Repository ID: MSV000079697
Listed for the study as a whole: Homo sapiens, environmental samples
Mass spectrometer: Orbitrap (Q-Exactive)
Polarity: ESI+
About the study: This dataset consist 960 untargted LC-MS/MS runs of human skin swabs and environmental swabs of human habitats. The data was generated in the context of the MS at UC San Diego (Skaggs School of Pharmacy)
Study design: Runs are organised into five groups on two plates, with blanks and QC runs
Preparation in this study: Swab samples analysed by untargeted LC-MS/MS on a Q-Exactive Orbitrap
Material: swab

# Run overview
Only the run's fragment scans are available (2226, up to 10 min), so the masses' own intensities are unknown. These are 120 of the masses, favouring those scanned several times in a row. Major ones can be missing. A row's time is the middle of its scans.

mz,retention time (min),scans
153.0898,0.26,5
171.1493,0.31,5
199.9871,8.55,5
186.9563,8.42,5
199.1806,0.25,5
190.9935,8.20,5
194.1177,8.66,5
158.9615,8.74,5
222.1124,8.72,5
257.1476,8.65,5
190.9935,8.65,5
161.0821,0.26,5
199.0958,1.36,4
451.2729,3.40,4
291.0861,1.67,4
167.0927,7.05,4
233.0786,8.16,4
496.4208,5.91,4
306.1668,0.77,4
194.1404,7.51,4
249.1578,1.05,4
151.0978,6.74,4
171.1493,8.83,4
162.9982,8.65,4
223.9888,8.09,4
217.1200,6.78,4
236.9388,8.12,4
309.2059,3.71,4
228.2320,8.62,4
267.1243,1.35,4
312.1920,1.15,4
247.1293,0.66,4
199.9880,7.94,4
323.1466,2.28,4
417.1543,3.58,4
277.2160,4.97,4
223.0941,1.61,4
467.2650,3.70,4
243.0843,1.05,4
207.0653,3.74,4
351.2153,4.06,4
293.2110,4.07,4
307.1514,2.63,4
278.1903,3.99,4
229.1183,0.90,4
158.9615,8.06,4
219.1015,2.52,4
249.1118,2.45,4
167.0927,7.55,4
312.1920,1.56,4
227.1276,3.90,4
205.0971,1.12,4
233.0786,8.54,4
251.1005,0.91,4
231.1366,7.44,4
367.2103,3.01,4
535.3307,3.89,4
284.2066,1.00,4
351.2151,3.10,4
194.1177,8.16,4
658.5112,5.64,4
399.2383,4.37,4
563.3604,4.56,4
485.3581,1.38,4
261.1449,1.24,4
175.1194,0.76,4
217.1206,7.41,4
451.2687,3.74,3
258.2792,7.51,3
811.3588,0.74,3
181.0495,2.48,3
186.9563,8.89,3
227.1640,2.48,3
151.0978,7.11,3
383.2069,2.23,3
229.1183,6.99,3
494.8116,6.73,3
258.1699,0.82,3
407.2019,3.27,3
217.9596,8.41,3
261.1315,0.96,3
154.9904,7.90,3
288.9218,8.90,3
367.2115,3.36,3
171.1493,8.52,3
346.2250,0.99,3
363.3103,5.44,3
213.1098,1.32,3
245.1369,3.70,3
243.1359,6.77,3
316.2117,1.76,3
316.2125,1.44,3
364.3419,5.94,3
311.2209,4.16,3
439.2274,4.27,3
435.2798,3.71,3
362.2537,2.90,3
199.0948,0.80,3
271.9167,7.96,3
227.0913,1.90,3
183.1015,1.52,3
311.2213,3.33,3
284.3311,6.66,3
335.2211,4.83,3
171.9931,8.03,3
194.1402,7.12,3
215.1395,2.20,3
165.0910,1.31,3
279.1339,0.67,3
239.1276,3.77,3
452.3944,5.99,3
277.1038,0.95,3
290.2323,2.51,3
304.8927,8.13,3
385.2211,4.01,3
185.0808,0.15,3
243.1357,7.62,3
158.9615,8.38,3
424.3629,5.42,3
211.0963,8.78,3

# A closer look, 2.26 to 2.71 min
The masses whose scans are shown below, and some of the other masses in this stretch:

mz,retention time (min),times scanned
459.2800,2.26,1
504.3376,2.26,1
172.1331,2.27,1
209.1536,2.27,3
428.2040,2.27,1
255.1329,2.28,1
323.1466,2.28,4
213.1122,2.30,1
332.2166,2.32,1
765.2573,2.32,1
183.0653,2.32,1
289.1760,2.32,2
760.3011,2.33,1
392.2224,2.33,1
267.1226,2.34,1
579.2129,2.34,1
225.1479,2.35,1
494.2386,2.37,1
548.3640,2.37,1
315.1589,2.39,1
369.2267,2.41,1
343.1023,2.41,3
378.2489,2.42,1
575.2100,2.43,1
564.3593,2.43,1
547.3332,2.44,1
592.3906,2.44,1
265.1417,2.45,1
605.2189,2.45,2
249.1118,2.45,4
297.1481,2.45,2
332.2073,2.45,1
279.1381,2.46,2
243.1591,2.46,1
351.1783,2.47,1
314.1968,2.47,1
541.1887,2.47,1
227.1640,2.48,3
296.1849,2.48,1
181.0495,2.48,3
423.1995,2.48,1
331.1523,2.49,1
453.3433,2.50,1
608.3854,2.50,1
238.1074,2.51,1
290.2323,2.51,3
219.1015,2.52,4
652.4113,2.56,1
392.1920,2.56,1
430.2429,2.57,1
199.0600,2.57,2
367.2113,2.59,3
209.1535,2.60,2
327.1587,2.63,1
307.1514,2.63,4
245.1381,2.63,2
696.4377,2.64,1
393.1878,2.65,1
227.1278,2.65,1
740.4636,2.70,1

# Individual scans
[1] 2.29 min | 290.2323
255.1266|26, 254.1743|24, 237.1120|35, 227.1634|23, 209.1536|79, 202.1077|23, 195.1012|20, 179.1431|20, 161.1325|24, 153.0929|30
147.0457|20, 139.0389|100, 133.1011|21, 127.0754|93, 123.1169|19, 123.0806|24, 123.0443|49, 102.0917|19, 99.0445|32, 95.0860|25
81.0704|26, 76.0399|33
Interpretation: C15H32NO4+; most likely C15H31NO4 as [M+H]+. No structure assigned. This scan alone may not settle the call.
Annotated peaks:
76.0399 C2H6NO2+
81.0704 C6H9+
95.0860 C7H11+
99.0445 C5H7O2+
102.0917 C5H12NO+
123.0443 C7H7O2+
123.0806 C8H11O+
123.1169 C9H15+
127.0754 C7H11O2+
133.1011 C10H13+
161.1325 C12H17+
179.1431 C12H19O+
209.1536 C13H21O2+

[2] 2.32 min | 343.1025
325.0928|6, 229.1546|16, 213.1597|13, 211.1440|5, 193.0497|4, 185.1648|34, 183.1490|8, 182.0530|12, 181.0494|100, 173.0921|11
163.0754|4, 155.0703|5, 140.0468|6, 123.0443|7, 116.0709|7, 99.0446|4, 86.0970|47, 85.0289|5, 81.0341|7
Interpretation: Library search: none. No confident formula. Losses from the precursor: C6H10O5 to 181.0494. By mass alone: 173.0921 C7H13N2O3+, 155.0703 C8H11O3+, 123.0443 C7H7O2+, 116.0709 C5H10NO2+, 86.0970 C5H12N+, 81.0341 C5H5O+.

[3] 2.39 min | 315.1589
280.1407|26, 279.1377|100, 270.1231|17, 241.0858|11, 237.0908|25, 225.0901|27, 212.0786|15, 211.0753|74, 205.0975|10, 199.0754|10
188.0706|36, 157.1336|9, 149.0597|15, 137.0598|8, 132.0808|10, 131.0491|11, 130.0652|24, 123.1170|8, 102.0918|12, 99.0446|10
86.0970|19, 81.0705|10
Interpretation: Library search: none. No confident formula. Losses from the precursor: 2 H2O to 279.1377. By mass alone: 157.1336 C8H17N2O+, 132.0808 C9H10N+, 130.0652 C9H8N+, 123.1170 C9H15+, 102.0918 C5H12NO+, 99.0446 C5H7O2+, 86.0970 C5H12N+, 81.0705 C6H9+.

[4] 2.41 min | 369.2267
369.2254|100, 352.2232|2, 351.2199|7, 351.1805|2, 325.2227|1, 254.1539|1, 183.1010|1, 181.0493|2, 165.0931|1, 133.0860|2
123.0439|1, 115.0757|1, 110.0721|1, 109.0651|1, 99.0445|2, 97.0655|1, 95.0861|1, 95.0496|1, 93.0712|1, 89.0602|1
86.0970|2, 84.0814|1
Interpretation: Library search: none. No confident formula. By mass alone: 133.0860 C6H13O3+, 115.0757 C6H11O2+, 109.0651 C7H9O+, 99.0445 C5H7O2+, 97.0655 C6H9O+, 95.0861 C7H11+, 95.0496 C6H7O+, 89.0602 C4H9O2+, 86.0970 C5H12N+, 84.0814 C5H10N+.

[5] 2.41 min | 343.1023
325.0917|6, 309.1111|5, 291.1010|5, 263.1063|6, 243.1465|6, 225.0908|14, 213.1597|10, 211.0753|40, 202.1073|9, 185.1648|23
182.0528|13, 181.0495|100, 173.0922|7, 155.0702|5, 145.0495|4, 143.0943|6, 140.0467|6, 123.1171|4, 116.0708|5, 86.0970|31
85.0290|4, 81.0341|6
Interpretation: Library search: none. No confident formula. Losses from the precursor: C6H10O5 to 181.0495. By mass alone: 173.0922 C7H13N2O3+, 116.0708 C5H10NO2+, 86.0970 C5H12N+, 81.0341 C5H5O+.

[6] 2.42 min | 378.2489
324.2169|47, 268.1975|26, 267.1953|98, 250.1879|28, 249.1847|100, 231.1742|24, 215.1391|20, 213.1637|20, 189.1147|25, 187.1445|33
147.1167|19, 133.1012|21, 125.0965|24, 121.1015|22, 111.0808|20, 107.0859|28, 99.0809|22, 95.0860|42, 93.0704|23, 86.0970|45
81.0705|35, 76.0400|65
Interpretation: C18H36NO7+; most likely C18H35NO7 as [M+H]+. No structure assigned. Class: Carboxylic acids and derivatives.
Annotated peaks:
76.0400 C2H6NO2+
81.0705 C6H9+
86.0970 C5H12N+
93.0704 C7H9+
95.0860 C7H11+
99.0809 C6H11O+
107.0859 C8H11+
111.0808 C7H11O+
121.1015 C9H13+
125.0965 C8H13O+
133.1012 C10H13+
147.1167 C11H15+
189.1147 C12H15NO+•
213.1637 C16H21+
231.1742 C16H23O+
249.1847 C16H25O2+
267.1953 C16H27O3+
324.2169 C18H30NO4+ (loss of 3 H2O)

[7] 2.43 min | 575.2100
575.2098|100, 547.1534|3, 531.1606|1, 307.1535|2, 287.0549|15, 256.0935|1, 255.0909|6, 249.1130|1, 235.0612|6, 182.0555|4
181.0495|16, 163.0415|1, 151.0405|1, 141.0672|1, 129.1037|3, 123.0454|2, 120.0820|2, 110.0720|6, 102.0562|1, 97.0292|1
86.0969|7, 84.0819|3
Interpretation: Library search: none. No confident formula. By mass alone: 97.0292 C5H5O2+, 86.0969 C5H12N+.

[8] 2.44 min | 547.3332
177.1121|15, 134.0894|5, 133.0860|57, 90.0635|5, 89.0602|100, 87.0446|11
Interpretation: [M+H]+ of C24H50O13, probably dodecaethylene glycol, OCCOCCOCCOCCOCCOCCOCCOCCOCCOCCOCCOCCO.
Ranked candidates for C24H50O13 [M+H]+:
0.83 dodecaethylene glycol, OCCOCCOCCOCCOCCOCCOCCOCCOCCOCCOCCOCCO
0.17 other
Annotated peaks:
87.0446 C4H7O2+
89.0602 C4H9O2+ from *CCOCCO
133.0860 C6H13O3+ from *CCOCCOCCO
177.1121 C8H17O4+ from *CCOCCOCCOCCO

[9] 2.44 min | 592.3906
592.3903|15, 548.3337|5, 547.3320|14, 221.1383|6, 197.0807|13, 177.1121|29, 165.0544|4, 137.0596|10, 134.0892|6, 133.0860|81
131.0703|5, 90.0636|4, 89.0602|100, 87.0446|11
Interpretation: C26H58NO13+; most likely C26H54O13 as [M+NH4]+. No structure assigned.
Ranked candidates for C26H54O13 [M+NH4]+:
0.43 CCOCCOCCOCCOCCOCCOCCOCCOCCOCCOCCOCCOCCO
0.05 OCCOCCOCCOCCOCCOCCCCOCCOCCOCCOCCOCCOCCO
0.52 other
Annotated peaks:
87.0446 C4H7O2+
89.0602 C4H9O2+
131.0703 C6H11O3+
133.0860 C6H13O3+
137.0596 C8H9O2+
165.0544 C9H9O3+
177.1121 C8H17O4+
197.0807 C10H13O4+
221.1383 C10H21O5+
547.3320 C24H51O13+ (loss of C2H7N)
592.3903 precursor

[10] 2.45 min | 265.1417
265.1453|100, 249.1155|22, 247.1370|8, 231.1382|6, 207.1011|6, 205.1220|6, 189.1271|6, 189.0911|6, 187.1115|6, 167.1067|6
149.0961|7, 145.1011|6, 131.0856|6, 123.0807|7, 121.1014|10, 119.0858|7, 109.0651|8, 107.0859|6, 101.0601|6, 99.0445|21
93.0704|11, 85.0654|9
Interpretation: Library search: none. No confident formula. Losses from the precursor: C2H4O2 to 205.1220. By mass alone: 149.0961 C10H13O+, 145.1011 C11H13+, 131.0856 C10H11+, 123.0807 C8H11O+, 121.1014 C9H13+, 119.0858 C9H11+, 109.0651 C7H9O+, 107.0859 C8H11+, 101.0601 C5H9O2+, 99.0445 C5H7O2+, 93.0704 C7H9+, 85.0654 C5H9O+.

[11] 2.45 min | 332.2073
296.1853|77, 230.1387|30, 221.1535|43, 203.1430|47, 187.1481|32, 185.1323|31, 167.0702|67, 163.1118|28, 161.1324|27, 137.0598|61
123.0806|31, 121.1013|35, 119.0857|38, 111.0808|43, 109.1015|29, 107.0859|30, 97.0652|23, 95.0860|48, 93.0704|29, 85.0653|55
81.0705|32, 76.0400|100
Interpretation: Best ion formula, uncertain: C16H30NO6+.
Annotated peaks:
76.0400 C2H6NO2+
81.0705 C6H9+
85.0653 C5H9O+
93.0704 C7H9+
95.0860 C7H11+
97.0652 C6H9O+
107.0859 C8H11+
109.1015 C8H13+
111.0808 C7H11O+
119.0857 C9H11+
121.1013 C9H13+
123.0806 C8H11O+
137.0598 C8H9O2+
161.1324 C12H17+
163.1118 C11H15O+
167.0702 C9H11O3+
185.1323 C14H17+
187.1481 C14H19+
203.1430 C14H19O+
221.1535 C14H21O2+
230.1387 C11H20NO4+
296.1853 C16H26NO4+ (loss of 2 H2O)

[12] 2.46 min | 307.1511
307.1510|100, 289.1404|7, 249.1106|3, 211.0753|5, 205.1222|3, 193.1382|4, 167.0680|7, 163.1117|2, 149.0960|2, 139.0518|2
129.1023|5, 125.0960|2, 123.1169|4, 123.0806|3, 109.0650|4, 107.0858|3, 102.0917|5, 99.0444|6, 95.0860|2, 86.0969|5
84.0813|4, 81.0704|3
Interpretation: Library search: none. Formula candidates: C13H19N6O3+ 0.84. The first would be C13H18N6O3 as [M+H]+. Under C13H19N6O3+: assigned product ions: 289.1404 C13H17N6O2+, 249.1106 C10H13N6O2+, 129.1023 C6H13N2O+, 125.0960 C8H13O+, 123.1169 C9H15+, 123.0806 C8H11O+, 109.0650 C7H9O+, 107.0858 C8H11+, 102.0917 C5H12NO+, 99.0444 C5H7O2+, 95.0860 C7H11+, 86.0969 C5H12N+, 84.0813 C5H10N+, 81.0704 C6H9+. Losses from the precursor: H2O to 289.1404.

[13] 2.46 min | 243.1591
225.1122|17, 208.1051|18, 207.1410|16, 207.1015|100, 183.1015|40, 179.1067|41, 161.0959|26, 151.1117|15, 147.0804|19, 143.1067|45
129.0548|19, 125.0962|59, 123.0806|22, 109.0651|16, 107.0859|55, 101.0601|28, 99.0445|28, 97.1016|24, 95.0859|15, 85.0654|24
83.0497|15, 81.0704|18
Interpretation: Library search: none. No confident formula. Losses from the precursor: C6H10O4 to 97.1016. By mass alone: 143.1067 C8H15O2+, 129.0548 C6H9O3+, 125.0962 C8H13O+, 123.0806 C8H11O+, 109.0651 C7H9O+, 107.0859 C8H11+, 101.0601 C5H9O2+, 99.0445 C5H7O2+, 97.1016 C7H13+, 95.0859 C7H11+, 85.0654 C5H9O+, 83.0497 C5H7O+, 81.0704 C6H9+.

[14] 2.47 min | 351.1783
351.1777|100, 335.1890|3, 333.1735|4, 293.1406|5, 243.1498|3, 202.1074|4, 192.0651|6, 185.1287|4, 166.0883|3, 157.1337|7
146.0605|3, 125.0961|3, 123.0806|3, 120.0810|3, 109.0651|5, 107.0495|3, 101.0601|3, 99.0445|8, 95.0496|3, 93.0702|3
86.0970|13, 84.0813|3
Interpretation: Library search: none. No confident formula. By mass alone: 157.1337 C8H17N2O+, 125.0961 C8H13O+, 123.0806 C8H11O+, 120.0810 C8H10N+, 109.0651 C7H9O+, 107.0495 C7H7O+, 101.0601 C5H9O2+, 99.0445 C5H7O2+, 95.0496 C6H7O+, 93.0702 C7H9+, 86.0970 C5H12N+, 84.0813 C5H10N+.

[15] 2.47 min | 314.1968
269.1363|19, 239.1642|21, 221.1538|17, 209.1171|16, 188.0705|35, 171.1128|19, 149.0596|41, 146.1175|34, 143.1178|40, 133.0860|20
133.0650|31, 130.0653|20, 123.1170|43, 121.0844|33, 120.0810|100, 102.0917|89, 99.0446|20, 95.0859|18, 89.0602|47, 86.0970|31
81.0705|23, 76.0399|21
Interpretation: C16H28NO5+; most likely C16H27NO5 as [M+H]+. No structure assigned. This scan alone may not settle the call.
Annotated peaks:
76.0399 C2H6NO2+
81.0705 C6H9+
86.0970 C5H12N+
89.0602 C4H9O2+
95.0859 C7H11+
99.0446 C5H7O2+
102.0917 C5H12NO+
120.0810 C8H10N+
123.1170 C9H15+
130.0653 C9H8N+
133.0650 C9H9O+
133.0860 C6H13O3+
146.1175 C7H16NO2+
149.0596 C9H9O2+
209.1171 C12H17O3+
221.1538 C14H21O2+ (loss of C2H7NO3)
239.1642 C14H23O3+ (loss of C2H5NO2)

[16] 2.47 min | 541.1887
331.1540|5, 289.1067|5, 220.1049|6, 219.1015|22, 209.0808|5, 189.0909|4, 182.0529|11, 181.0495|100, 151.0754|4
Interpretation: C23H34NaO13+; most likely C23H34O13 as [M+Na]+. No structure assigned. This scan alone may not settle the call.
Annotated peaks:
151.0754 C9H11O2+
181.0495 C9H9O4+
189.0909 C12H13O2+
209.0808 C11H13O4+
219.1015 C13H15O3+
289.1067 C16H17O5+
331.1540 C19H23O5+

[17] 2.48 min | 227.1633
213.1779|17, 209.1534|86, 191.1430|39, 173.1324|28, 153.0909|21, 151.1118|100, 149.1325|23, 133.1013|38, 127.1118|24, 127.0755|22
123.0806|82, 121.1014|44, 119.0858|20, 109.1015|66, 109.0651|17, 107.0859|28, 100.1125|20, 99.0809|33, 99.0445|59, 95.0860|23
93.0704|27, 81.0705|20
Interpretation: C13H23O3+; most likely C13H22O3 as [M+H]+. No structure assigned.
Ranked candidates for C13H22O3 [M+H]+:
0.19 6,6-dimethyl-2,5,10-undecanetrione, CC(=O)CCCC(C)(C)C(=O)CCC(C)=O
0.81 other
Annotated peaks:
81.0705 C6H9+
93.0704 C7H9+
95.0860 C7H11+
99.0445 C5H7O2+
99.0809 C6H11O+
107.0859 C8H11+
109.0651 C7H9O+
109.1015 C8H13+
119.0858 C9H11+
121.1014 C9H13+
123.0806 C8H11O+
127.0755 C7H11O2+
127.1118 C8H15O+
133.1013 C10H13+
149.1325 C11H17+ (loss of C2H6O3)
151.1118 C10H15O+ (loss of C3H8O2)
153.0909 C9H13O2+ (loss of C4H10O)
173.1324 C13H17+ (loss of 3 H2O)
191.1430 C13H19O+ (loss of 2 H2O)
209.1534 C13H21O2+ (loss of H2O)

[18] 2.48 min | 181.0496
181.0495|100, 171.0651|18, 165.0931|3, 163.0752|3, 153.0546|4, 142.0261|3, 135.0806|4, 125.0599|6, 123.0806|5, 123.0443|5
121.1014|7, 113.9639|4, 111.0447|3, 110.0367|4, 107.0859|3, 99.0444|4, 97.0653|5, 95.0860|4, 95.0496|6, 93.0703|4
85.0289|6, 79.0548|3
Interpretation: The ion is C9H9O4+.
Annotated peaks:
79.0548 C6H7+
85.0289 C4H5O2+ (loss of C5H4O2)
93.0703 C7H9+ (loss of C2O4)
95.0496 C6H7O+ (loss of C3H2O3)
97.0653 C6H9O+ (loss of C3O3)
99.0444 C5H7O2+ (loss of C4H2O2)
110.0367 C6H6O2+•
111.0447 C6H7O2+ (loss of C3H2O2)
123.0443 C7H7O2+ (loss of C2H2O2)
125.0599 C7H9O2+ (loss of C2O2)
142.0261 C6H6O4+•
153.0546 C8H9O3+ (loss of CO)
181.0495 precursor

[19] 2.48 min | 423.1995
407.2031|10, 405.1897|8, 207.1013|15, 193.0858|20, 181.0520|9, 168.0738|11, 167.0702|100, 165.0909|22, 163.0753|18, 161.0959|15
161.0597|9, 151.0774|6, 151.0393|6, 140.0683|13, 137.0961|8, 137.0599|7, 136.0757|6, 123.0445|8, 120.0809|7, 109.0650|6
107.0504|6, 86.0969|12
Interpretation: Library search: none. No confident formula. By mass alone: 137.0961 C9H13O+, 136.0757 C8H10NO+, 123.0445 C7H7O2+, 120.0809 C8H10N+, 109.0650 C7H9O+, 86.0969 C5H12N+.

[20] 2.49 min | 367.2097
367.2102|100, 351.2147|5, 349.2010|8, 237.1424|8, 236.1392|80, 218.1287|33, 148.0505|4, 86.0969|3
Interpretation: Tentatively delta14-9-PhytoF, CCC(O)C=CC(O)C1CC(O)C(CCCCCCCC(=O)O)O1 or a related isomer (C18H32O6, [M+Na]+). This scan alone may not settle the call.
Ranked candidates for C18H32O6 [M+Na]+:
0.12 delta14-9-PhytoF, CCC(O)C=CC(O)C1CC(O)C(CCCCCCCC(=O)O)O1
0.05 delta10-13-PhytoF, CCC1OC(C(O)C=CC(O)CCCCCCCC(=O)O)CC1O
0.05 delta14-10-PhytoF, CCC(O)C=CC1OC(C(O)CCCCCCCC(=O)O)CC1O
0.05 FA 18:2+4O, CCC(O)C1CC(O)C(C=CC(O)CCCCCCCC(=O)O)O1
0.04 CCC(O)C1CC(O)C(CC=CCC(O)CCCCCC(=O)O)O1
0.69 other

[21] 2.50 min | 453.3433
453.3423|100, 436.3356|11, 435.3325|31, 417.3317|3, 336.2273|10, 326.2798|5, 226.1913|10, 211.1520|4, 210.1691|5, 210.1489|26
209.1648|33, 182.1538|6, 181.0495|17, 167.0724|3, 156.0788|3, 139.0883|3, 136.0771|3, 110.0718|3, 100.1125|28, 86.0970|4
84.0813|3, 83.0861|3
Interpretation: The ion is C24H45N4O4+. Class: Lactams.
Annotated peaks:
83.0861 C6H11+
84.0813 C5H10N+
86.0970 C5H12N+
100.1125 C6H14N+
110.0718 C5H8N3+
181.0495 C9H9O4+
182.1538 C11H20NO+
209.1648 C12H21N2O+
210.1489 C12H20NO2+
226.1913 C12H24N3O+
326.2798 C18H36N3O2+
336.2273 C18H30N3O3+
435.3325 C24H43N4O3+ (loss of H2O)
453.3423 precursor

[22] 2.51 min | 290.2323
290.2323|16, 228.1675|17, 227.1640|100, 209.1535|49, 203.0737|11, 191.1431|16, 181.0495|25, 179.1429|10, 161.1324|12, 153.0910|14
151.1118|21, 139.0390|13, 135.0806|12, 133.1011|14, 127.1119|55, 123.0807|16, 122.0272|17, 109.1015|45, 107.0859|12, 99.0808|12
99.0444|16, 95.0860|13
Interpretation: C15H32NO4+; most likely C15H28O4 as [M+NH4]+. No structure assigned.
Annotated peaks:
95.0860 C7H11+
99.0444 C5H7O2+
99.0808 C6H11O+
107.0859 C8H11+
109.1015 C8H13+
123.0807 C8H11O+
127.1119 C8H15O+
133.1011 C10H13+
135.0806 C9H11O+
151.1118 C10H15O+
153.0910 C9H13O2+
161.1324 C12H17+
179.1429 C12H19O+
191.1431 C13H19O+
209.1535 C13H21O2+
227.1640 C13H23O3+
290.2323 precursor

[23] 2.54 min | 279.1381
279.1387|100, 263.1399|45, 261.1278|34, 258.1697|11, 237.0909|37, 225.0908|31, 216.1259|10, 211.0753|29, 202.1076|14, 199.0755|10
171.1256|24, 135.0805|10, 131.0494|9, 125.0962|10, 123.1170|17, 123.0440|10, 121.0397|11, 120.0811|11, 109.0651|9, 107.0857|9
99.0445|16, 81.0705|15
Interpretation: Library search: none. No confident formula. Losses from the precursor: H2O to 261.1278, C3H6 to 237.0909, C5H8 to 211.0753. By mass alone: 135.0805 C9H11O+, 125.0962 C8H13O+, 123.1170 C9H15+, 120.0811 C8H10N+, 109.0651 C7H9O+, 107.0857 C8H11+, 99.0445 C5H7O2+, 81.0705 C6H9+.

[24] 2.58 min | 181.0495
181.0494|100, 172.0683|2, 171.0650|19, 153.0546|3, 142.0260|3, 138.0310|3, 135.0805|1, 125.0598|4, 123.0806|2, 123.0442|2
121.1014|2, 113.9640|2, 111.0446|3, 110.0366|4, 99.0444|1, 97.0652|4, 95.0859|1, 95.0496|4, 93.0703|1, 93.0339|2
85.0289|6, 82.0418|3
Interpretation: The ion is C9H9O4+. May be an in-source fragment.
Annotated peaks:
85.0289 C4H5O2+ (loss of C5H4O2)
93.0339 C6H5O+ (loss of C3H4O3)
93.0703 C7H9+ (loss of C2O4)
95.0496 C6H7O+ (loss of C3H2O3)
97.0652 C6H9O+ (loss of C3O3)
99.0444 C5H7O2+ (loss of C4H2O2)
110.0366 C6H6O2+•
111.0446 C6H7O2+ (loss of C3H2O2)
123.0442 C7H7O2+ (loss of C2H2O2)
125.0598 C7H9O2+ (loss of C2O2)
138.0310 C7H6O3+•
142.0260 C6H6O4+•
153.0546 C8H9O3+ (loss of CO)
181.0494 precursor

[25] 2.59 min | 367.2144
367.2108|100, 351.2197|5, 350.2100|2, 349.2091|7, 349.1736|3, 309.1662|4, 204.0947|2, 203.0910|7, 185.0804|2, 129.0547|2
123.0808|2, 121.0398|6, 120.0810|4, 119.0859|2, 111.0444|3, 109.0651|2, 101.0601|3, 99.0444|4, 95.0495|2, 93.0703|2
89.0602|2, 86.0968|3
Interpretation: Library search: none. No confident formula. By mass alone: 129.0547 C6H9O3+, 123.0808 C8H11O+, 120.0810 C8H10N+, 119.0859 C9H11+, 111.0444 C6H7O2+, 109.0651 C7H9O+, 101.0601 C5H9O2+, 99.0444 C5H7O2+, 95.0495 C6H7O+, 93.0703 C7H9+, 89.0602 C4H9O2+, 86.0968 C5H12N+.

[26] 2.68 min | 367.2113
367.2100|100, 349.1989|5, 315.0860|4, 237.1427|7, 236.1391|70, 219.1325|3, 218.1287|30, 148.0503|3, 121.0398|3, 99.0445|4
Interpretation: Tentatively delta14-9-PhytoF, CCC(O)C=CC(O)C1CC(O)C(CCCCCCCC(=O)O)O1 or a related isomer (C18H32O6, [M+Na]+).
Ranked candidates for C18H32O6 [M+Na]+:
0.14 delta14-9-PhytoF, CCC(O)C=CC(O)C1CC(O)C(CCCCCCCC(=O)O)O1
0.06 delta10-13-PhytoF, CCC1OC(C(O)C=CC(O)CCCCCCCC(=O)O)CC1O
0.06 delta14-10-PhytoF, CCC(O)C=CC1OC(C(O)CCCCCCCC(=O)O)CC1O
0.06 FA 18:2+4O, CCC(O)C1CC(O)C(C=CC(O)CCCCCCCC(=O)O)O1
0.05 CCC(O)C1CC(O)C(CC=CCC(O)CCCCCC(=O)O)O1
0.63 other
Annotated peaks:
99.0445 C5H7O2+
349.1989 C18H30NaO5+ (loss of H2O)
367.2100 precursor

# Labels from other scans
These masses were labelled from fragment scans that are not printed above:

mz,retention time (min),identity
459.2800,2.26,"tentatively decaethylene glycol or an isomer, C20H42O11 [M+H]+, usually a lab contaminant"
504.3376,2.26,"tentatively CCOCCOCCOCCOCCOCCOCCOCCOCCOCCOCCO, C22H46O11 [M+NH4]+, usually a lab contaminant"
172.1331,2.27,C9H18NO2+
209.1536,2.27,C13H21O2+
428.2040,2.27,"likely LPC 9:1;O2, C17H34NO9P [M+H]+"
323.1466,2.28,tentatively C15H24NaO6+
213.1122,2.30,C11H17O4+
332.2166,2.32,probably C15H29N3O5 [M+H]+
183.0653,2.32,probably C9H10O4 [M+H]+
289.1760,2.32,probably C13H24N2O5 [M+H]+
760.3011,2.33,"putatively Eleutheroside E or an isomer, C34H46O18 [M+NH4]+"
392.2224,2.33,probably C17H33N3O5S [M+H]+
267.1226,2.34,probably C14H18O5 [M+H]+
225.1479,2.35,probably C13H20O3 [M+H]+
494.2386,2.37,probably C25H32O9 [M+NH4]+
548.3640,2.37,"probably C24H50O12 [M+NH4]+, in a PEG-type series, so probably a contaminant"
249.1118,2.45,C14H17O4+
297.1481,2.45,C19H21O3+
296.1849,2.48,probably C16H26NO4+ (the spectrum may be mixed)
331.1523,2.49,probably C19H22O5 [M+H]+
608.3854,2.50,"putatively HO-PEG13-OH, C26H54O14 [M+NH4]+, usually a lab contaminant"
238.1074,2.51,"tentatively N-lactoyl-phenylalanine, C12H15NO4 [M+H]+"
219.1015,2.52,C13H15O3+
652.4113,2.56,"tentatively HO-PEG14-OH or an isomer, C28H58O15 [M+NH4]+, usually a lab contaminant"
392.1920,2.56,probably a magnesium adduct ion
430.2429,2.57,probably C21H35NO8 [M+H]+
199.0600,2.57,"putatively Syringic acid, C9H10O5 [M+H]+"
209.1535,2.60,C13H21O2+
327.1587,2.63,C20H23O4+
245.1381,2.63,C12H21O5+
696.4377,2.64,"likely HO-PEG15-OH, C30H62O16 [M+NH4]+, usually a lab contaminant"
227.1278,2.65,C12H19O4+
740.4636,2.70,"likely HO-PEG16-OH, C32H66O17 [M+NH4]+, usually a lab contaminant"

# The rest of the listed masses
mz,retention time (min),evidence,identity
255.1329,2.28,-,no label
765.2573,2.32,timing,probably [M+Na]+ of the molecule that gives 760.3011 (putatively Eleutheroside E or an isomer)
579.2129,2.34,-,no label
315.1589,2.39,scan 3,no label
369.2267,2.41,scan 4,no label
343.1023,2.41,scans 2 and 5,no label
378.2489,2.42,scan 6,probably C18H35NO7 [M+H]+
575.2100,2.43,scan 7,no label
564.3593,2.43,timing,"probably [M+NH4]+ of the molecule that gives 547.3332 (likely dodecaethylene glycol), usually a lab contaminant"
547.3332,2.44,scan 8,"likely dodecaethylene glycol, C24H50O13 [M+H]+, usually a lab contaminant"
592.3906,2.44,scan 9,"probably C26H54O13 [M+NH4]+, in a PEG-type series, so probably a contaminant"
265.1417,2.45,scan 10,no label
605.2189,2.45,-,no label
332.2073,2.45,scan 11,tentatively C16H30NO6+
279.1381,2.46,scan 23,no label
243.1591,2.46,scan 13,no label
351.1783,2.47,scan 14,no label
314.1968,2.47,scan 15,probably C16H27NO5 [M+H]+
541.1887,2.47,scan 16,probably C23H34O13 [M+Na]+
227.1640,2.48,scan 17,probably C13H22O3 [M+H]+
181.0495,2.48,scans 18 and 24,C9H9O4+
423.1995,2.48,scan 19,no label
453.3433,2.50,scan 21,C24H45N4O4+
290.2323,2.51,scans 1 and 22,probably C15H31NO4 [M+H]+
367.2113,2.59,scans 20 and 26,"tentatively delta14-9-PhytoF or an isomer, C18H32O6 [M+Na]+"
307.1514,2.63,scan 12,no label
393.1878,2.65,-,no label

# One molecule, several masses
- At 2.33 min, 2 masses probably come from one molecule, putatively Eleutheroside E or an isomer (C34H46O18): 760.3011 [M+NH4]+ and 765.2573 [M+Na]+.
- At 2.44 min, 2 masses probably come from one molecule, likely dodecaethylene glycol (C24H50O13), usually a lab contaminant: 547.3332 [M+H]+ and 564.3593 [M+NH4]+.